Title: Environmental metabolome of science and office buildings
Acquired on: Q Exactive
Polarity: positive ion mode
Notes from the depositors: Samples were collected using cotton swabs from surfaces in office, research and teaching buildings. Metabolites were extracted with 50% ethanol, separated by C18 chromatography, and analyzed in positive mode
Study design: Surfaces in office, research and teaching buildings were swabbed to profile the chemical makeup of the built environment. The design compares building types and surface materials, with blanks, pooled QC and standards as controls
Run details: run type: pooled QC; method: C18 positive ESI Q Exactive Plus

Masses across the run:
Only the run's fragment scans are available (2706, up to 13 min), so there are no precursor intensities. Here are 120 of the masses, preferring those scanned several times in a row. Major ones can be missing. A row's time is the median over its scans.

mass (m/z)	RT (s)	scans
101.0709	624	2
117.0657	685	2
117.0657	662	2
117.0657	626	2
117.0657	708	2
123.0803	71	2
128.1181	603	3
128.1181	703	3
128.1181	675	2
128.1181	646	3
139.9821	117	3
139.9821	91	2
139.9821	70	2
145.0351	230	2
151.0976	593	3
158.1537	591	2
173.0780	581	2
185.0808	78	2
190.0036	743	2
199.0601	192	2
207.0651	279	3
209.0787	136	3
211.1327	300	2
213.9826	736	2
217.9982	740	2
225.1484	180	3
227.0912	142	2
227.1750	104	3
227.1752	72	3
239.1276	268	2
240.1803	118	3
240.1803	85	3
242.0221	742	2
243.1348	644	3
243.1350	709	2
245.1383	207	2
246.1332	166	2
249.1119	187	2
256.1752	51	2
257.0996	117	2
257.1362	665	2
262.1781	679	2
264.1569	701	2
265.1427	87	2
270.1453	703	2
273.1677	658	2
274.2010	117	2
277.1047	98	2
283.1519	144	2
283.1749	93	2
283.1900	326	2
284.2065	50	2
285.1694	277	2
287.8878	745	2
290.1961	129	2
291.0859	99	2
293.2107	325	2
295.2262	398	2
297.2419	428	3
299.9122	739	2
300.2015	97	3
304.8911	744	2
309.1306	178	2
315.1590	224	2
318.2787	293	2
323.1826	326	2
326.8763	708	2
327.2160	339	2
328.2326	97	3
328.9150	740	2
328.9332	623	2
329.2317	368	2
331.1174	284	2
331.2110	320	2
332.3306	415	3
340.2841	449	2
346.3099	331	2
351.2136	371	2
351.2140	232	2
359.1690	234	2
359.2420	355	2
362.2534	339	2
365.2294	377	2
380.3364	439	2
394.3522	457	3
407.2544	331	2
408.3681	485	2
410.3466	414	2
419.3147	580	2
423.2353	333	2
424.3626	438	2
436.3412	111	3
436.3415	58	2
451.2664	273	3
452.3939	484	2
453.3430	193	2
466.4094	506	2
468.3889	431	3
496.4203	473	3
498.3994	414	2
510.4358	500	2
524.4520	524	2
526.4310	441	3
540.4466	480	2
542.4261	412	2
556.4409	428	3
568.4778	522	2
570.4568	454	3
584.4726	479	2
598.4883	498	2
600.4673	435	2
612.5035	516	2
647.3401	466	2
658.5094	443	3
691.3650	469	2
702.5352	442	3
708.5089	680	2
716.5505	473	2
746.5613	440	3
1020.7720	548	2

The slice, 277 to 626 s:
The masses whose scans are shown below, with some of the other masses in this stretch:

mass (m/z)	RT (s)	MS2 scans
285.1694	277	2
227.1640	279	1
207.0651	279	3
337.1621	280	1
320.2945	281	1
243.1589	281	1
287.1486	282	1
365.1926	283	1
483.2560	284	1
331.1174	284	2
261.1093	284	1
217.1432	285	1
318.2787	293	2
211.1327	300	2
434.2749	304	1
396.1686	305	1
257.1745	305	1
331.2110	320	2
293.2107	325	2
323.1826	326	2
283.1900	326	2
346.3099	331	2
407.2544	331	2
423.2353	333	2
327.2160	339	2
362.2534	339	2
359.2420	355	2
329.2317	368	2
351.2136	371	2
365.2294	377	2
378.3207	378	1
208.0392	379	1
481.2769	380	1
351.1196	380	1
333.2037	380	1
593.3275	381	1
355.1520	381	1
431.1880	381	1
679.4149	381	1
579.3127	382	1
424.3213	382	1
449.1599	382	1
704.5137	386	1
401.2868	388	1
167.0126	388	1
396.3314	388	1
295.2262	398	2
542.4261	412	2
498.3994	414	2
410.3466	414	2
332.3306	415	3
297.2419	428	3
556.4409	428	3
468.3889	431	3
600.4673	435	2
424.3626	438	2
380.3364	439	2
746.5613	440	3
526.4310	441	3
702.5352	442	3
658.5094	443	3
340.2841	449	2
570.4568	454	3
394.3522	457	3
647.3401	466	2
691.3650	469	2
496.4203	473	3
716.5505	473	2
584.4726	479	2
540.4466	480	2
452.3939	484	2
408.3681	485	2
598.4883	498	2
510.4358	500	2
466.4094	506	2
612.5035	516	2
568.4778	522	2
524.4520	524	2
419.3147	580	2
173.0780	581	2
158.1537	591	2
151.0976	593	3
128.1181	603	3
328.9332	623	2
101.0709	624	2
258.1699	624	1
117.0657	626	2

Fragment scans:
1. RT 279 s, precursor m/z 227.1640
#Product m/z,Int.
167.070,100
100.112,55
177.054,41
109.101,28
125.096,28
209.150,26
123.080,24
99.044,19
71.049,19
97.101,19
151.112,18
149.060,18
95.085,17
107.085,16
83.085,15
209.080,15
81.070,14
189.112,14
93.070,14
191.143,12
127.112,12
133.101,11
Ion C13H23O3+, likely [M+H]+ of C13H22O3; structure open. (p = 0.94).
Peak assignments: 71.049 C4H7O+ | 81.070 C6H9+ | 83.085 C6H11+ | 93.070 C7H9+ | 95.085 C7H11+ | 97.101 C7H13+ | 99.044 C5H7O2+ | 107.085 C8H11+ | 109.101 C8H13+ | 123.080 C8H11O+ | 125.096 C8H13O+ | 127.112 C8H15O+ | 133.101 C10H13+ | 151.112 C10H15O+ | 191.143 C13H19O+

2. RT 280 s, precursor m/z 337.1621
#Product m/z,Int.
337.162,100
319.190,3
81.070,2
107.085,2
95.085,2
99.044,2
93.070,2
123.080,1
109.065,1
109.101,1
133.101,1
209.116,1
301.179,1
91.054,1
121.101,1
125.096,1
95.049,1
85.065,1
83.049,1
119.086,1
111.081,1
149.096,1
Ion C16H26NaO6+, likely [M+Na]+ of C16H26O6; structure open. (p = 0.78).
Peak assignments: 81.070 C6H9+ | 83.049 C5H7O+ | 85.065 C5H9O+ | 91.054 C7H7+ | 93.070 C7H9+ | 95.049 C6H7O+ | 95.085 C7H11+ | 99.044 C5H7O2+ | 107.085 C8H11+ | 109.065 C7H9O+ | 109.101 C8H13+ | 111.081 C7H11O+ | 119.086 C9H11+ | 121.101 C9H13+ | 123.080 C8H11O+ | 125.096 C8H13O+ | 133.101 C10H13+ | 149.096 C10H13O+ | 337.162 C16H26NaO6+ precursor

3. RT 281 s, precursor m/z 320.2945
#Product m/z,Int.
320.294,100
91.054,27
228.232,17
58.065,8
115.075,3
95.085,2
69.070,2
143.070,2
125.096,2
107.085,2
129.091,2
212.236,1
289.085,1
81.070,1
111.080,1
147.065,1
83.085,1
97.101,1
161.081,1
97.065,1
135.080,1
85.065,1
Ion C21H38NO+, likely [M]+ of C21H38NO; structure open. (p = 0.88). Likely class: Benzene and substituted derivatives.
Peak assignments: 58.065 C3H8N+ | 69.070 C5H9+ | 81.070 C6H9+ | 83.085 C6H11+ | 85.065 C5H9O+ | 91.054 C7H7+ | 95.085 C7H11+ | 97.065 C6H9O+ | 97.101 C7H13+ | 107.085 C8H11+ | 111.080 C7H11O+ | 125.096 C8H13O+ | 135.080 C9H11O+ | 212.236 C14H30N+ | 228.232 C14H30NO+ | 320.294 C21H38NO+ precursor

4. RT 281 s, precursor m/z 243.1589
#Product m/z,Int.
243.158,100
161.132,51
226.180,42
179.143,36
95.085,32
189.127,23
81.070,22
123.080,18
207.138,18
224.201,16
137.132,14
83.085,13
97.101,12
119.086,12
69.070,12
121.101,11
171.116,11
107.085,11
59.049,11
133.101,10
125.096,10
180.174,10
A weak lead: FA 13:2;O2, C13H22O4, [M+H]+. (p = 0.64).
Peak assignments: 59.049 C3H7O+ | 69.070 C5H9+ | 81.070 C6H9+ | 83.085 C6H11+ | 95.085 C7H11+ | 97.101 C7H13+ | 107.085 C8H11+ | 119.086 C9H11+ | 121.101 C9H13+ | 123.080 C8H11O+ | 125.096 C8H13O+ | 133.101 C10H13+ | 137.132 C10H17+ | 161.132 C12H17+ | 171.116 C13H15+ | 179.143 C12H19O+ | 189.127 C13H17O+ | 207.138 C13H19O2+ | 243.158 C13H23O4+ precursor

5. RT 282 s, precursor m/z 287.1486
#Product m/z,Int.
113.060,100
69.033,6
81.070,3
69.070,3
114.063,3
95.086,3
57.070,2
[M+H]+ of C14H22O6; best candidate, uncertain: C=C(C)C(=O)OCCOCCOCCOC(=O)C(=C)C. (p = 0.66).
Possible structures for C14H22O6 [M+H]+ (probability): C=C(C)C(=O)OCCOCCOCCOC(=O)C(=C)C (66%) | other (34%)
Peak assignments: 69.033 C4H5O+ | 113.060 C6H9O2+

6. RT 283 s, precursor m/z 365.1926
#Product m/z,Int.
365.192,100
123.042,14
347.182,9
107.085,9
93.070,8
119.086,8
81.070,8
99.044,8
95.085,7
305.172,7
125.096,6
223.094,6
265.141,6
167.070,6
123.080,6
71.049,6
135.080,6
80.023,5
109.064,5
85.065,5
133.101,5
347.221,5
Ion formula probably C18H30NaO6+. This scan alone may not settle the call. (p = 0.78).
Peak assignments: 71.049 C4H7O+ | 81.070 C6H9+ | 85.065 C5H9O+ | 93.070 C7H9+ | 95.085 C7H11+ | 99.044 C5H7O2+ | 107.085 C8H11+ | 109.064 C7H9O+ | 119.086 C9H11+ | 123.042 C5H8NaO2+ | 123.080 C8H11O+ | 125.096 C8H13O+ | 133.101 C10H13+ | 135.080 C9H11O+ | 167.070 C9H11O3+ | 223.094 C10H16NaO4+ | 265.141 C13H22NaO4+ | 305.172 C16H26NaO4+ | 347.182 C18H28NaO5+ | 365.192 C18H30NaO6+ precursor

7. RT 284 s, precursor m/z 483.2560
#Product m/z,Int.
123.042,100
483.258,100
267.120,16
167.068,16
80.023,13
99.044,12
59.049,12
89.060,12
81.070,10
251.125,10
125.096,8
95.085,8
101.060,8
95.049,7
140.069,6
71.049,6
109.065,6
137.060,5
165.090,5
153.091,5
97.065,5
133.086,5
Ion formula probably C23H40NaO9+. (p = 0.59).
Peak assignments: 59.049 C3H7O+ | 71.049 C4H7O+ | 81.070 C6H9+ | 89.060 C4H9O2+ | 95.049 C6H7O+ | 95.085 C7H11+ | 97.065 C6H9O+ | 99.044 C5H7O2+ | 101.060 C5H9O2+ | 109.065 C7H9O+ | 123.042 C5H8NaO2+ | 125.096 C8H13O+ | 133.086 C6H13O3+ | 137.060 C8H9O2+ | 153.091 C9H13O2+ | 165.090 C10H13O2+ | 167.068 C7H12NaO3+ | 251.125 C12H20NaO4+ | 267.120 C12H20NaO5+ | 483.258 C23H40NaO9+ precursor

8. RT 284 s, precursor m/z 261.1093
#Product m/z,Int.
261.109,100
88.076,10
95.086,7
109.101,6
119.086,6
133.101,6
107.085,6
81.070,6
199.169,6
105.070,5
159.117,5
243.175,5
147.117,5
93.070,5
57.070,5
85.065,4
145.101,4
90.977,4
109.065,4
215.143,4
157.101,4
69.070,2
Ion C13H18NaO4+, likely [M+Na]+ of C13H18O4; structure open. This scan alone may not settle the call. (p = 0.76).
Peak assignments: 57.070 C4H9+ | 69.070 C5H9+ | 81.070 C6H9+ | 85.065 C5H9O+ | 93.070 C7H9+ | 95.086 C7H11+ | 105.070 C8H9+ | 107.085 C8H11+ | 109.065 C7H9O+ | 109.101 C8H13+ | 119.086 C9H11+ | 133.101 C10H13+ | 145.101 C11H13+ | 147.117 C11H15+ | 157.101 C12H13+ | 159.117 C12H15+ | 261.109 C13H18NaO4+ precursor

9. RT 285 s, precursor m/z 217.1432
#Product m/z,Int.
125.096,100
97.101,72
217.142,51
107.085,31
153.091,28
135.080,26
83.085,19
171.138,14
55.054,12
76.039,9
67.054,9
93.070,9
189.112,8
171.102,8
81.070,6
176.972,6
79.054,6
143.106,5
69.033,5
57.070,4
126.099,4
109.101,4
[M+H]+ of C11H20O4; best candidate, uncertain: Dimethyl azelate, COC(=O)CCCCCCCC(=O)OC. (p = 0.68).
Possible structures for C11H20O4 [M+H]+ (probability): Dimethyl azelate, COC(=O)CCCCCCCC(=O)OC (68%) | 10-Methoxy-10-oxodecanoic acid, COC(=O)CCCCCCCCC(=O)O (4%) | other (28%)
Peak assignments: 55.054 C4H7+ | 57.070 C4H9+ | 67.054 C5H7+ | 69.033 C4H5O+ | 79.054 C6H7+ | 81.070 C6H9+ | 83.085 C6H11+ | 93.070 C7H9+ | 97.101 C7H13+ | 107.085 C8H11+ | 125.096 C8H13O+ | 135.080 C9H11O+ | 143.106 C8H15O2+ | 153.091 C9H13O2+ | 171.102 C9H15O3+ | 171.138 C10H19O2+ | 189.112 C9H17O4+ | 217.142 C11H21O4+ precursor

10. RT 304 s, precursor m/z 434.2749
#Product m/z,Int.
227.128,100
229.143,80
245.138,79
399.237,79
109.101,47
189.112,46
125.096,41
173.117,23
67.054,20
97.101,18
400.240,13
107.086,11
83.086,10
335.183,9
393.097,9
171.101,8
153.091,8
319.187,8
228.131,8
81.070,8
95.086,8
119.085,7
Ion C21H40NO8+, likely [M+NH4]+ of C21H36O8; structure open. (p = 0.98).
Peak assignments: 67.054 C5H7+ | 81.070 C6H9+ | 83.086 C6H11+ | 95.086 C7H11+ | 97.101 C7H13+ | 107.086 C8H11+ | 109.101 C8H13+ | 119.085 C9H11+ | 125.096 C8H13O+ | 153.091 C9H13O2+ | 171.101 C9H15O3+ | 173.117 C9H17O3+ | 189.112 C9H17O4+ | 227.128 C12H19O4+ | 229.143 C12H21O4+ | 245.138 C12H21O5+ | 399.237 C21H35O7+

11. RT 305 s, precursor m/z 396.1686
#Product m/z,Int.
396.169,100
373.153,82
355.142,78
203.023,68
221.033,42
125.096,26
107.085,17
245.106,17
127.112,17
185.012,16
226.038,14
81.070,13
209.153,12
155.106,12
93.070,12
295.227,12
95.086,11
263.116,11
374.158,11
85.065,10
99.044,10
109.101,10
Low-mass fragments fit 155.106 C9H15O2+, 127.112 C8H15O+, 125.096 C8H13O+, 109.101 C8H13+, 107.085 C8H11+, 99.044 C5H7O2+, 95.086 C7H11+, 93.070 C7H9+, 85.065 C5H9O+, 81.070 C6H9+. Formula: undetermined. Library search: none.

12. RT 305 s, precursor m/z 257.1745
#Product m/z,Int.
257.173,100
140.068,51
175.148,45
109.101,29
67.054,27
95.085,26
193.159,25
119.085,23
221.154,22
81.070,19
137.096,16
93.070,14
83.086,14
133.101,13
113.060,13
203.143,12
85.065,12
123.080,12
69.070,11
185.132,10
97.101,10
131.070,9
Ion formula C14H25O4+; adduct and structure open. (p = 1.00).
Peak assignments: 67.054 C5H7+ | 69.070 C5H9+ | 81.070 C6H9+ | 83.086 C6H11+ | 85.065 C5H9O+ | 93.070 C7H9+ | 95.085 C7H11+ | 97.101 C7H13+ | 109.101 C8H13+ | 113.060 C6H9O2+ | 119.085 C9H11+ | 123.080 C8H11O+ | 131.070 C6H11O3+ | 133.101 C10H13+ | 137.096 C9H13O+ | 175.148 C13H19+ | 185.132 C14H17+ | 193.159 C13H21O+ | 203.143 C14H19O+ | 221.154 C14H21O2+ | 257.173 C14H25O4+ precursor

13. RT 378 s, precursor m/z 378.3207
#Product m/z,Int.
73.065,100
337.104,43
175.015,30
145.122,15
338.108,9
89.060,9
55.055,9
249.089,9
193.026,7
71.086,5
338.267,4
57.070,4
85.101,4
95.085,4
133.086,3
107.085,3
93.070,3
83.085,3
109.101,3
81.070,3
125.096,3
Ion formula probably C20H44NO5+. (p = 0.77).
Peak assignments: 55.055 C4H7+ | 71.086 C5H11+ | 73.065 C4H9O+ | 145.122 C8H17O2+

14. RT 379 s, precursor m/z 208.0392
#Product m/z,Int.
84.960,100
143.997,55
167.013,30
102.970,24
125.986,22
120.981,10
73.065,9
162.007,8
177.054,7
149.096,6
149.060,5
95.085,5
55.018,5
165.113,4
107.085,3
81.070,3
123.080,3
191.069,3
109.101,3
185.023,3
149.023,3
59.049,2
Probably not a sample metabolite as such: calcium adduct ion, CaC7H10N3O2+. This scan alone may not settle the call. (p = 0.79)

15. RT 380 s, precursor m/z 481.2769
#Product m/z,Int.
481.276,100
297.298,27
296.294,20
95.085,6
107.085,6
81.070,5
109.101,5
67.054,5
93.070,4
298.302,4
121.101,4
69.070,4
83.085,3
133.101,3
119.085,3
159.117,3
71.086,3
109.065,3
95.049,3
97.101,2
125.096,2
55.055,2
Ion C24H42NaO8+, likely [M+Na]+ of C24H42O8; structure open. Another ion of the same compound would help confirm this. (p = 0.77).
Peak assignments: 55.055 C4H7+ | 67.054 C5H7+ | 69.070 C5H9+ | 71.086 C5H11+ | 81.070 C6H9+ | 83.085 C6H11+ | 93.070 C7H9+ | 95.049 C6H7O+ | 95.085 C7H11+ | 97.101 C7H13+ | 107.085 C8H11+ | 109.065 C7H9O+ | 109.101 C8H13+ | 119.085 C9H11+ | 121.101 C9H13+ | 125.096 C8H13O+ | 133.101 C10H13+ | 159.117 C12H15+ | 481.276 C24H42NaO8+ precursor

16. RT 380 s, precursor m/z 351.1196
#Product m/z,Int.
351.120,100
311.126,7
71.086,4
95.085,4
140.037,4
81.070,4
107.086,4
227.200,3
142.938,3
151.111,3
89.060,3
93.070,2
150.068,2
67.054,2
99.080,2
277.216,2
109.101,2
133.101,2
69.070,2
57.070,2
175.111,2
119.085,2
Ion formula C19H20NaO5+; adduct and structure open. (p = 0.97). Likely class: Benzene and substituted derivatives. Another ion of the same compound would help confirm this.
Peak assignments: 57.070 C4H9+ | 67.054 C5H7+ | 69.070 C5H9+ | 71.086 C5H11+ | 81.070 C6H9+ | 93.070 C7H9+ | 95.085 C7H11+ | 99.080 C6H11O+ | 107.086 C8H11+ | 109.101 C8H13+ | 119.085 C9H11+ | 133.101 C10H13+ | 150.068 C9H10O2+• | 151.111 C10H15O+ | 175.111 C12H15O+ | 351.120 C19H20NaO5+ precursor

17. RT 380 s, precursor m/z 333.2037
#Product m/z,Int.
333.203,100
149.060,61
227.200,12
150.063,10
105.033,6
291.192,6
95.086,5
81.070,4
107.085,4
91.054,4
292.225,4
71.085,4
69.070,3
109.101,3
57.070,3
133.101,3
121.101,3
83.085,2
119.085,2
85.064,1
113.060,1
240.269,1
Ion formula probably C18H30NaO4+. Another ion of the same compound would help confirm this. (p = 0.85).
Peak assignments: 57.070 C4H9+ | 69.070 C5H9+ | 71.085 C5H11+ | 81.070 C6H9+ | 91.054 C7H7+ | 95.086 C7H11+ | 105.033 C7H5O+ | 107.085 C8H11+ | 109.101 C8H13+ | 121.101 C9H13+ | 133.101 C10H13+ | 149.060 C9H9O2+ | 227.200 C14H27O2+ | 291.192 C16H28NaO3+ | 333.203 C18H30NaO4+ precursor

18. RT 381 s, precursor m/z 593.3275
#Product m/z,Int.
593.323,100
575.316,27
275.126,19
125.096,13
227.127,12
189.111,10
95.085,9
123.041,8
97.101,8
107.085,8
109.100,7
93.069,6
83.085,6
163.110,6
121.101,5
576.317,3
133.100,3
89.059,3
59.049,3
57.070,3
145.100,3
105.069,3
Losses from the precursor: H2O to 575.316. Low-mass fragments fit 125.096 C8H13O+, 121.101 C9H13+, 105.069 C8H9+, 97.101 C7H13+, 93.069 C7H9+, 89.059 C4H9O2+, 83.085 C6H11+, 59.049 C3H7O+, 57.070 C4H9+. Formula: undetermined. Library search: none.

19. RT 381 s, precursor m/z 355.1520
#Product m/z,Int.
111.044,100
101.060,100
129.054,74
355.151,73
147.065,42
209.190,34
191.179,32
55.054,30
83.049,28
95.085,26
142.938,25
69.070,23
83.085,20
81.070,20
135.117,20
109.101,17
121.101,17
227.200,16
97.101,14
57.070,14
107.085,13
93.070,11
Ion formula probably C19H24NaO5+. Another ion of the same compound would help confirm this. (p = 0.56).
Peak assignments: 55.054 C4H7+ | 57.070 C4H9+ | 69.070 C5H9+ | 81.070 C6H9+ | 83.049 C5H7O+ | 83.085 C6H11+ | 93.070 C7H9+ | 95.085 C7H11+ | 97.101 C7H13+ | 101.060 C5H9O2+ | 107.085 C8H11+ | 109.101 C8H13+ | 111.044 C6H7O2+ | 121.101 C9H13+ | 129.054 C6H9O3+ | 135.117 C10H15+ | 147.065 C6H11O4+ | 355.151 C19H24NaO5+ precursor

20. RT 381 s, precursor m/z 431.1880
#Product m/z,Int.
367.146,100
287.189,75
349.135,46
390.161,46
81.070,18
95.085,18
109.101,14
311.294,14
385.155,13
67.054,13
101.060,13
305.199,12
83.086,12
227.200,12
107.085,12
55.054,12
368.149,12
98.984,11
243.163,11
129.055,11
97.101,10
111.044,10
Low-mass fragments fit 129.055 C6H9O3+, 111.044 C6H7O2+, 109.101 C8H13+, 107.085 C8H11+, 101.060 C5H9O2+, 97.101 C7H13+, 95.085 C7H11+, 83.086 C6H11+, 81.070 C6H9+, 67.054 C5H7+, 55.054 C4H7+. Formula: undetermined. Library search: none.

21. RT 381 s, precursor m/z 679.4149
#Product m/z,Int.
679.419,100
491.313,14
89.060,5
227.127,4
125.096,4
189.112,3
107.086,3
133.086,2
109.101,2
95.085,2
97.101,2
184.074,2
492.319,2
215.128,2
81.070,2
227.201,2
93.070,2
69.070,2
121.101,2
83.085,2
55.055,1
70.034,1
Low-mass fragments fit 133.086 C6H13O3+, 125.096 C8H13O+, 121.101 C9H13+, 109.101 C8H13+, 107.086 C8H11+, 97.101 C7H13+, 95.085 C7H11+, 93.070 C7H9+, 89.060 C4H9O2+, 83.085 C6H11+, 81.070 C6H9+, 69.070 C5H9+, 55.055 C4H7+. Formula: undetermined. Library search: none.

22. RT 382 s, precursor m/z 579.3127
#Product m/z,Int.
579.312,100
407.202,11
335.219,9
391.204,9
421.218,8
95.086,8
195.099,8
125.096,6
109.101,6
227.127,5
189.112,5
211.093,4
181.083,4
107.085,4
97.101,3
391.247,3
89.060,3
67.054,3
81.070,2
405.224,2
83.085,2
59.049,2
Ion formula probably C29H48NaO10+. Another ion of the same compound would help confirm this. (p = 0.74).
Peak assignments: 59.049 C3H7O+ | 67.054 C5H7+ | 81.070 C6H9+ | 83.085 C6H11+ | 89.060 C4H9O2+ | 95.086 C7H11+ | 97.101 C7H13+ | 107.085 C8H11+ | 109.101 C8H13+ | 125.096 C8H13O+ | 181.083 C8H14NaO3+ | 189.112 C9H17O4+ | 195.099 C9H16NaO3+ | 211.093 C9H16NaO4+ | 227.127 C12H19O4+ | 335.219 C18H32NaO4+ | 391.247 C23H35O5+ | 405.224 C21H34NaO6+ | 421.218 C21H34NaO7+ | 579.312 C29H48NaO10+ precursor

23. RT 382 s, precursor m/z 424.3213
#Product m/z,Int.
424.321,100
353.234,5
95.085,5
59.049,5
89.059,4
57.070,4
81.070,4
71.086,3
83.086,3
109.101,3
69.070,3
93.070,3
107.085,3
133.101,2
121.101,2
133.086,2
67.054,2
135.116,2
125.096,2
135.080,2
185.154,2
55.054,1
Low-mass fragments fit 135.116 C10H15+, 135.080 C9H11O+, 133.101 C10H13+, 133.086 C6H13O3+, 125.096 C8H13O+, 121.101 C9H13+, 109.101 C8H13+, 107.085 C8H11+, 95.085 C7H11+, 93.070 C7H9+, 89.059 C4H9O2+, 83.086 C6H11+, 81.070 C6H9+, 71.086 C5H11+, 69.070 C5H9+, 67.054 C5H7+, 59.049 C3H7O+, 57.070 C4H9+, 55.054 C4H7+. Formula: undetermined. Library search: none. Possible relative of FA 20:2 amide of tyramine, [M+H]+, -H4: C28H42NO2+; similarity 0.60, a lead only.

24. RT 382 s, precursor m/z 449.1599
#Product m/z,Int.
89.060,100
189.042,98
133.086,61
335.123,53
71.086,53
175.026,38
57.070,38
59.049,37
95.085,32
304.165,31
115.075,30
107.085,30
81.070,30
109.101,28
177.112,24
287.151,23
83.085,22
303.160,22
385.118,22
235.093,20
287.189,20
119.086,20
Low-mass fragments fit 133.086 C6H13O3+, 119.086 C9H11+, 115.075 C6H11O2+, 109.101 C8H13+, 107.085 C8H11+, 95.085 C7H11+, 89.060 C4H9O2+, 83.085 C6H11+, 81.070 C6H9+, 71.086 C5H11+, 59.049 C3H7O+, 57.070 C4H9+. Formula: undetermined. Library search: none.

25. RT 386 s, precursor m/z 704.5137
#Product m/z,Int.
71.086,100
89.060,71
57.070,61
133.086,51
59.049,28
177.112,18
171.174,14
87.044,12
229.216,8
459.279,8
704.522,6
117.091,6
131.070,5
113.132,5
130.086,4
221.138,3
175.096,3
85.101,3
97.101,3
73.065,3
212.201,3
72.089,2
Ion C34H74NO13+, likely [M+NH4]+ of C34H70O13; structure open. (p = 0.83). Likely class: Organooxygen compounds.
Possible structures for C34H70O13 [M+NH4]+ (probability): CCCCCCCCOCC(C)OCC(C)OCCOCCOCCOCCOCCOCCOCCOCCOCCOCCO (in silico) (21%) | other (79%)
Peak assignments: 57.070 C4H9+ | 59.049 C3H7O+ | 71.086 C5H11+ | 87.044 C4H7O2+ | 89.060 C4H9O2+ | 113.132 C8H17+ | 117.091 C6H13O2+ | 131.070 C6H11O3+ | 133.086 C6H13O3+ | 171.174 C11H23O+ | 177.112 C8H17O4+ | 229.216 C14H29O2+ | 459.279 C20H43O11+ | 704.522 C34H74NO13+ precursor

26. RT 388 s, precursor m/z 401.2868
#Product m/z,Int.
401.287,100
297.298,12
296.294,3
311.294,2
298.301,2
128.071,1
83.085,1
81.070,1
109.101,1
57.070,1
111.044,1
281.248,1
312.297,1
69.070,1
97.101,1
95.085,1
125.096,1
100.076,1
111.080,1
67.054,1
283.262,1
Ion formula probably C20H42NaO6+.

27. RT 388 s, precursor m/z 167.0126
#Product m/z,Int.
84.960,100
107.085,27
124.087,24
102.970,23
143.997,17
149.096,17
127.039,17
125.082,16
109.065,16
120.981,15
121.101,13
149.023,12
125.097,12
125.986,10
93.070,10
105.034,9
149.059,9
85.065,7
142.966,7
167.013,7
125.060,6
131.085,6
Probably not a sample metabolite as such: calcium adduct ion, CaC5H7N2O2+. (p = 0.54)

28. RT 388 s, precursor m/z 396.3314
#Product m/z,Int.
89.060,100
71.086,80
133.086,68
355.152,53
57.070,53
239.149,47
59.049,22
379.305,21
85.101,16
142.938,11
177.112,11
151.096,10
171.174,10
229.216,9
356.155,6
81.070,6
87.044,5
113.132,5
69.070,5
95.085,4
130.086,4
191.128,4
[M+NH4]+ of C20H42O6; a weak lead is 2-[2-[2-[2-(2-decoxyethoxy)ethoxy]ethoxy]ethoxy]ethanol, CCCCCCCCCCOCCOCCOCCOCCOCCO or something close to it. (p = 0.50). Likely class: Organooxygen compounds.
Possible structures for C20H42O6 [M+NH4]+ (probability): 2-[2-[2-[2-(2-decoxyethoxy)ethoxy]ethoxy]ethoxy]ethanol, CCCCCCCCCCOCCOCCOCCOCCOCCO (32%) | CCCCCCC(C)CCOCCOCCOCCOCCOCCO (5%) | CCCCCCCC(C)COCCOCCOCCOCCOCCO (3%) | other (60%)
Peak assignments: 57.070 C4H9+ | 59.049 C3H7O+ | 69.070 C5H9+ | 71.086 C5H11+ | 81.070 C6H9+ | 85.101 C6H13+ | 87.044 C4H7O2+ | 89.060 C4H9O2+ | 95.085 C7H11+ | 113.132 C8H17+ | 133.086 C6H13O3+ | 151.096 C6H15O4+ | 171.174 C11H23O+ | 177.112 C8H17O4+ | 191.128 C9H19O4+ | 239.149 C10H23O6+ | 379.305 C20H43O6+

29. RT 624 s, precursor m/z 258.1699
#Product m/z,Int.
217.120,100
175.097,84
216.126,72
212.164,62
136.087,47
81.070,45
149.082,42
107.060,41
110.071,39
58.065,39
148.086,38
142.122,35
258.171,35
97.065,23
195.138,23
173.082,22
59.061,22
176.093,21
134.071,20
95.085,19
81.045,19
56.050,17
Ion formula probably C13H24NO4+. This spectrum alone may not be enough to confirm it.

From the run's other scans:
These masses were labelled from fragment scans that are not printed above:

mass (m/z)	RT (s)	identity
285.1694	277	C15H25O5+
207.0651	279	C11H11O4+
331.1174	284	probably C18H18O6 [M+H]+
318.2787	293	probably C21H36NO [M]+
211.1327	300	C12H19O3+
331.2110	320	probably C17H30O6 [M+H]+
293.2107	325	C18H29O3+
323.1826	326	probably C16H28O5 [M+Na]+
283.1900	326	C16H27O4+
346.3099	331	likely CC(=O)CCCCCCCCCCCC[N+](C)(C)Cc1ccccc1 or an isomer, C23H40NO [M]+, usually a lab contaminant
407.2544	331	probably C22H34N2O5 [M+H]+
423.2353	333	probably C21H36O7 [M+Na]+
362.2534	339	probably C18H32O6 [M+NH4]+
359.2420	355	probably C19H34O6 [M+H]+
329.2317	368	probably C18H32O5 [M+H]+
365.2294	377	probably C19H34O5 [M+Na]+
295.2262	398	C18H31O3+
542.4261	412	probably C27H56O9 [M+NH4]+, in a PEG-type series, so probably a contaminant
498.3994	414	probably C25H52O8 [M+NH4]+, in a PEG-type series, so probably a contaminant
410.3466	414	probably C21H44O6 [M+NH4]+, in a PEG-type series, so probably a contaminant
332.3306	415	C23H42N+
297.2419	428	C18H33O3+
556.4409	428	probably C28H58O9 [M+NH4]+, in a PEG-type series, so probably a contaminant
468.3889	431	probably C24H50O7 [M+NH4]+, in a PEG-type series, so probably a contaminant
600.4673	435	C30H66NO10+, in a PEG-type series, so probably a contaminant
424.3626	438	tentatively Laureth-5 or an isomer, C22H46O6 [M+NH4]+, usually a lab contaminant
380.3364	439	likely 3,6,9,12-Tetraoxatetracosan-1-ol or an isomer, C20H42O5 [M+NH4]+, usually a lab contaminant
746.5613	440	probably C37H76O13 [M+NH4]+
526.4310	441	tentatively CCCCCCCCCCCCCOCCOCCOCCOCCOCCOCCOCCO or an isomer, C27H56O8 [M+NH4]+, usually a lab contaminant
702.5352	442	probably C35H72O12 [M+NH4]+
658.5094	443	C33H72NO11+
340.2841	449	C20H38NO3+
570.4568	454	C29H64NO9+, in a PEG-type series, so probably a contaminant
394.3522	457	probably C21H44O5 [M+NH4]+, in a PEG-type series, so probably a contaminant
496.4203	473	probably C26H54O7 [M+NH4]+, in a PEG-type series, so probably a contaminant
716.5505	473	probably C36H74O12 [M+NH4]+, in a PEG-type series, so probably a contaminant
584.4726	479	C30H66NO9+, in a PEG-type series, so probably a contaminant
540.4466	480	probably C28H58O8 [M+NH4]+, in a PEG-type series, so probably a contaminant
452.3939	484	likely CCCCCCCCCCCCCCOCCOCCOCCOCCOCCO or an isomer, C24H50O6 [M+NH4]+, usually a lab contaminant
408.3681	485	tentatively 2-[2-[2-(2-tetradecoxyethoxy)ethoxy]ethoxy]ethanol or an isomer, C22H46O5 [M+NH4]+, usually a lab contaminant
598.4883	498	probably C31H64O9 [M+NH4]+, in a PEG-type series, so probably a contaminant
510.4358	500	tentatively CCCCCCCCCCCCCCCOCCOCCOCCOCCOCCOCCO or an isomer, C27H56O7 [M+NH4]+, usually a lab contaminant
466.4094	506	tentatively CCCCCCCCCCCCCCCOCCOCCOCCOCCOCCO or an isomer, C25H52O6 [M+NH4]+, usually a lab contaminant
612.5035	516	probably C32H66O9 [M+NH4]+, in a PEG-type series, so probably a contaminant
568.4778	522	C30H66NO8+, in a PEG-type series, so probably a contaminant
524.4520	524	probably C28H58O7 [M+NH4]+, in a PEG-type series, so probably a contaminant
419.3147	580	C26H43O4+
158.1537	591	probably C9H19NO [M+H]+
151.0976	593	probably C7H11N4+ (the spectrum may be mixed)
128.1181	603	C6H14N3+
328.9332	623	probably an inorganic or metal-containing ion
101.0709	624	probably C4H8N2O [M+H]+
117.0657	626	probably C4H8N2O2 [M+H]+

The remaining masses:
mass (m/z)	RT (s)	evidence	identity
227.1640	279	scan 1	probably C13H22O3 [M+H]+
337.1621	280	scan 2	probably C16H26O6 [M+Na]+
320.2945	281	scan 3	probably C21H38NO [M]+
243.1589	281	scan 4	tentatively FA 13:2;O2, C13H22O4 [M+H]+
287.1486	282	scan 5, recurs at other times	tentatively C=C(C)C(=O)OCCOCCOCCOC(=O)C(=C)C, C14H22O6 [M+H]+, usually a lab contaminant (perhaps background, or a peak's tail)
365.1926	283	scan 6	tentatively C18H30NaO6+
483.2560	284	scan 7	tentatively C23H40NaO9+
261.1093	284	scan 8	probably C13H18O4 [M+Na]+
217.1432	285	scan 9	tentatively Dimethyl azelate, C11H20O4 [M+H]+
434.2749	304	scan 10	probably C21H36O8 [M+NH4]+
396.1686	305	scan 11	unassigned
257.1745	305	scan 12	C14H25O4+
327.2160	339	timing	probably [M+H-H2O]+ of the molecule that gives 362.2534 (C18H32O6)
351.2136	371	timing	probably [M+Na]+ of the molecule that gives 329.2317 (C18H32O5)
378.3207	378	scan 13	tentatively C20H44NO5+
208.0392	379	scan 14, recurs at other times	probably a calcium adduct ion (perhaps background, or a peak's tail)
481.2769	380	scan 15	probably C24H42O8 [M+Na]+
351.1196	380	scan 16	probably C19H20NaO5+
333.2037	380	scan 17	tentatively C18H30NaO4+
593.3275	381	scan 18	unassigned
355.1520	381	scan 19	tentatively C19H24NaO5+
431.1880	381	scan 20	unassigned
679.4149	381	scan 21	unassigned
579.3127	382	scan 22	tentatively C29H48NaO10+
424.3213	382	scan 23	unassigned
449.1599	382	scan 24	unassigned
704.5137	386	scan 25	probably C34H70O13 [M+NH4]+, in a PEG-type series, so probably a contaminant
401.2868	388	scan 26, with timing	probably [M+Na]+ of the molecule that gives 396.3314 (C20H42O6), usually a lab contaminant
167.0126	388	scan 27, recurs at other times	probably a calcium adduct ion (perhaps background, or a peak's tail)
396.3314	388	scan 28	tentatively 2-[2-[2-[2-(2-decoxyethoxy)ethoxy]ethoxy]ethoxy]ethanol or an isomer, C20H42O6 [M+NH4]+, usually a lab contaminant
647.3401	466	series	probably an ethoxylated polymer, one of a series 44.026 Da apart in neutral mass
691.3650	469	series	probably an ethoxylated polymer, one of a series 44.026 Da apart in neutral mass
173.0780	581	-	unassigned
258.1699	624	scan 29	tentatively C13H24NO4+

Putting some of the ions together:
- At 339 s, 2 masses probably come from one molecule, C18H32O6: 362.2534 [M+NH4]+ and 327.2160 [M+H-H2O]+.
- At 368 s, 2 masses probably come from one molecule, C18H32O5: 329.2317 [M+H]+ and 351.2136 [M+Na]+.
- At 388 s, 2 masses probably come from one molecule, tentatively 2-[2-[2-[2-(2-decoxyethoxy)ethoxy]ethoxy]ethoxy]ethanol or an isomer (C20H42O6), usually a lab contaminant: 396.3314 [M+NH4]+ and 401.2868 [M+Na]+.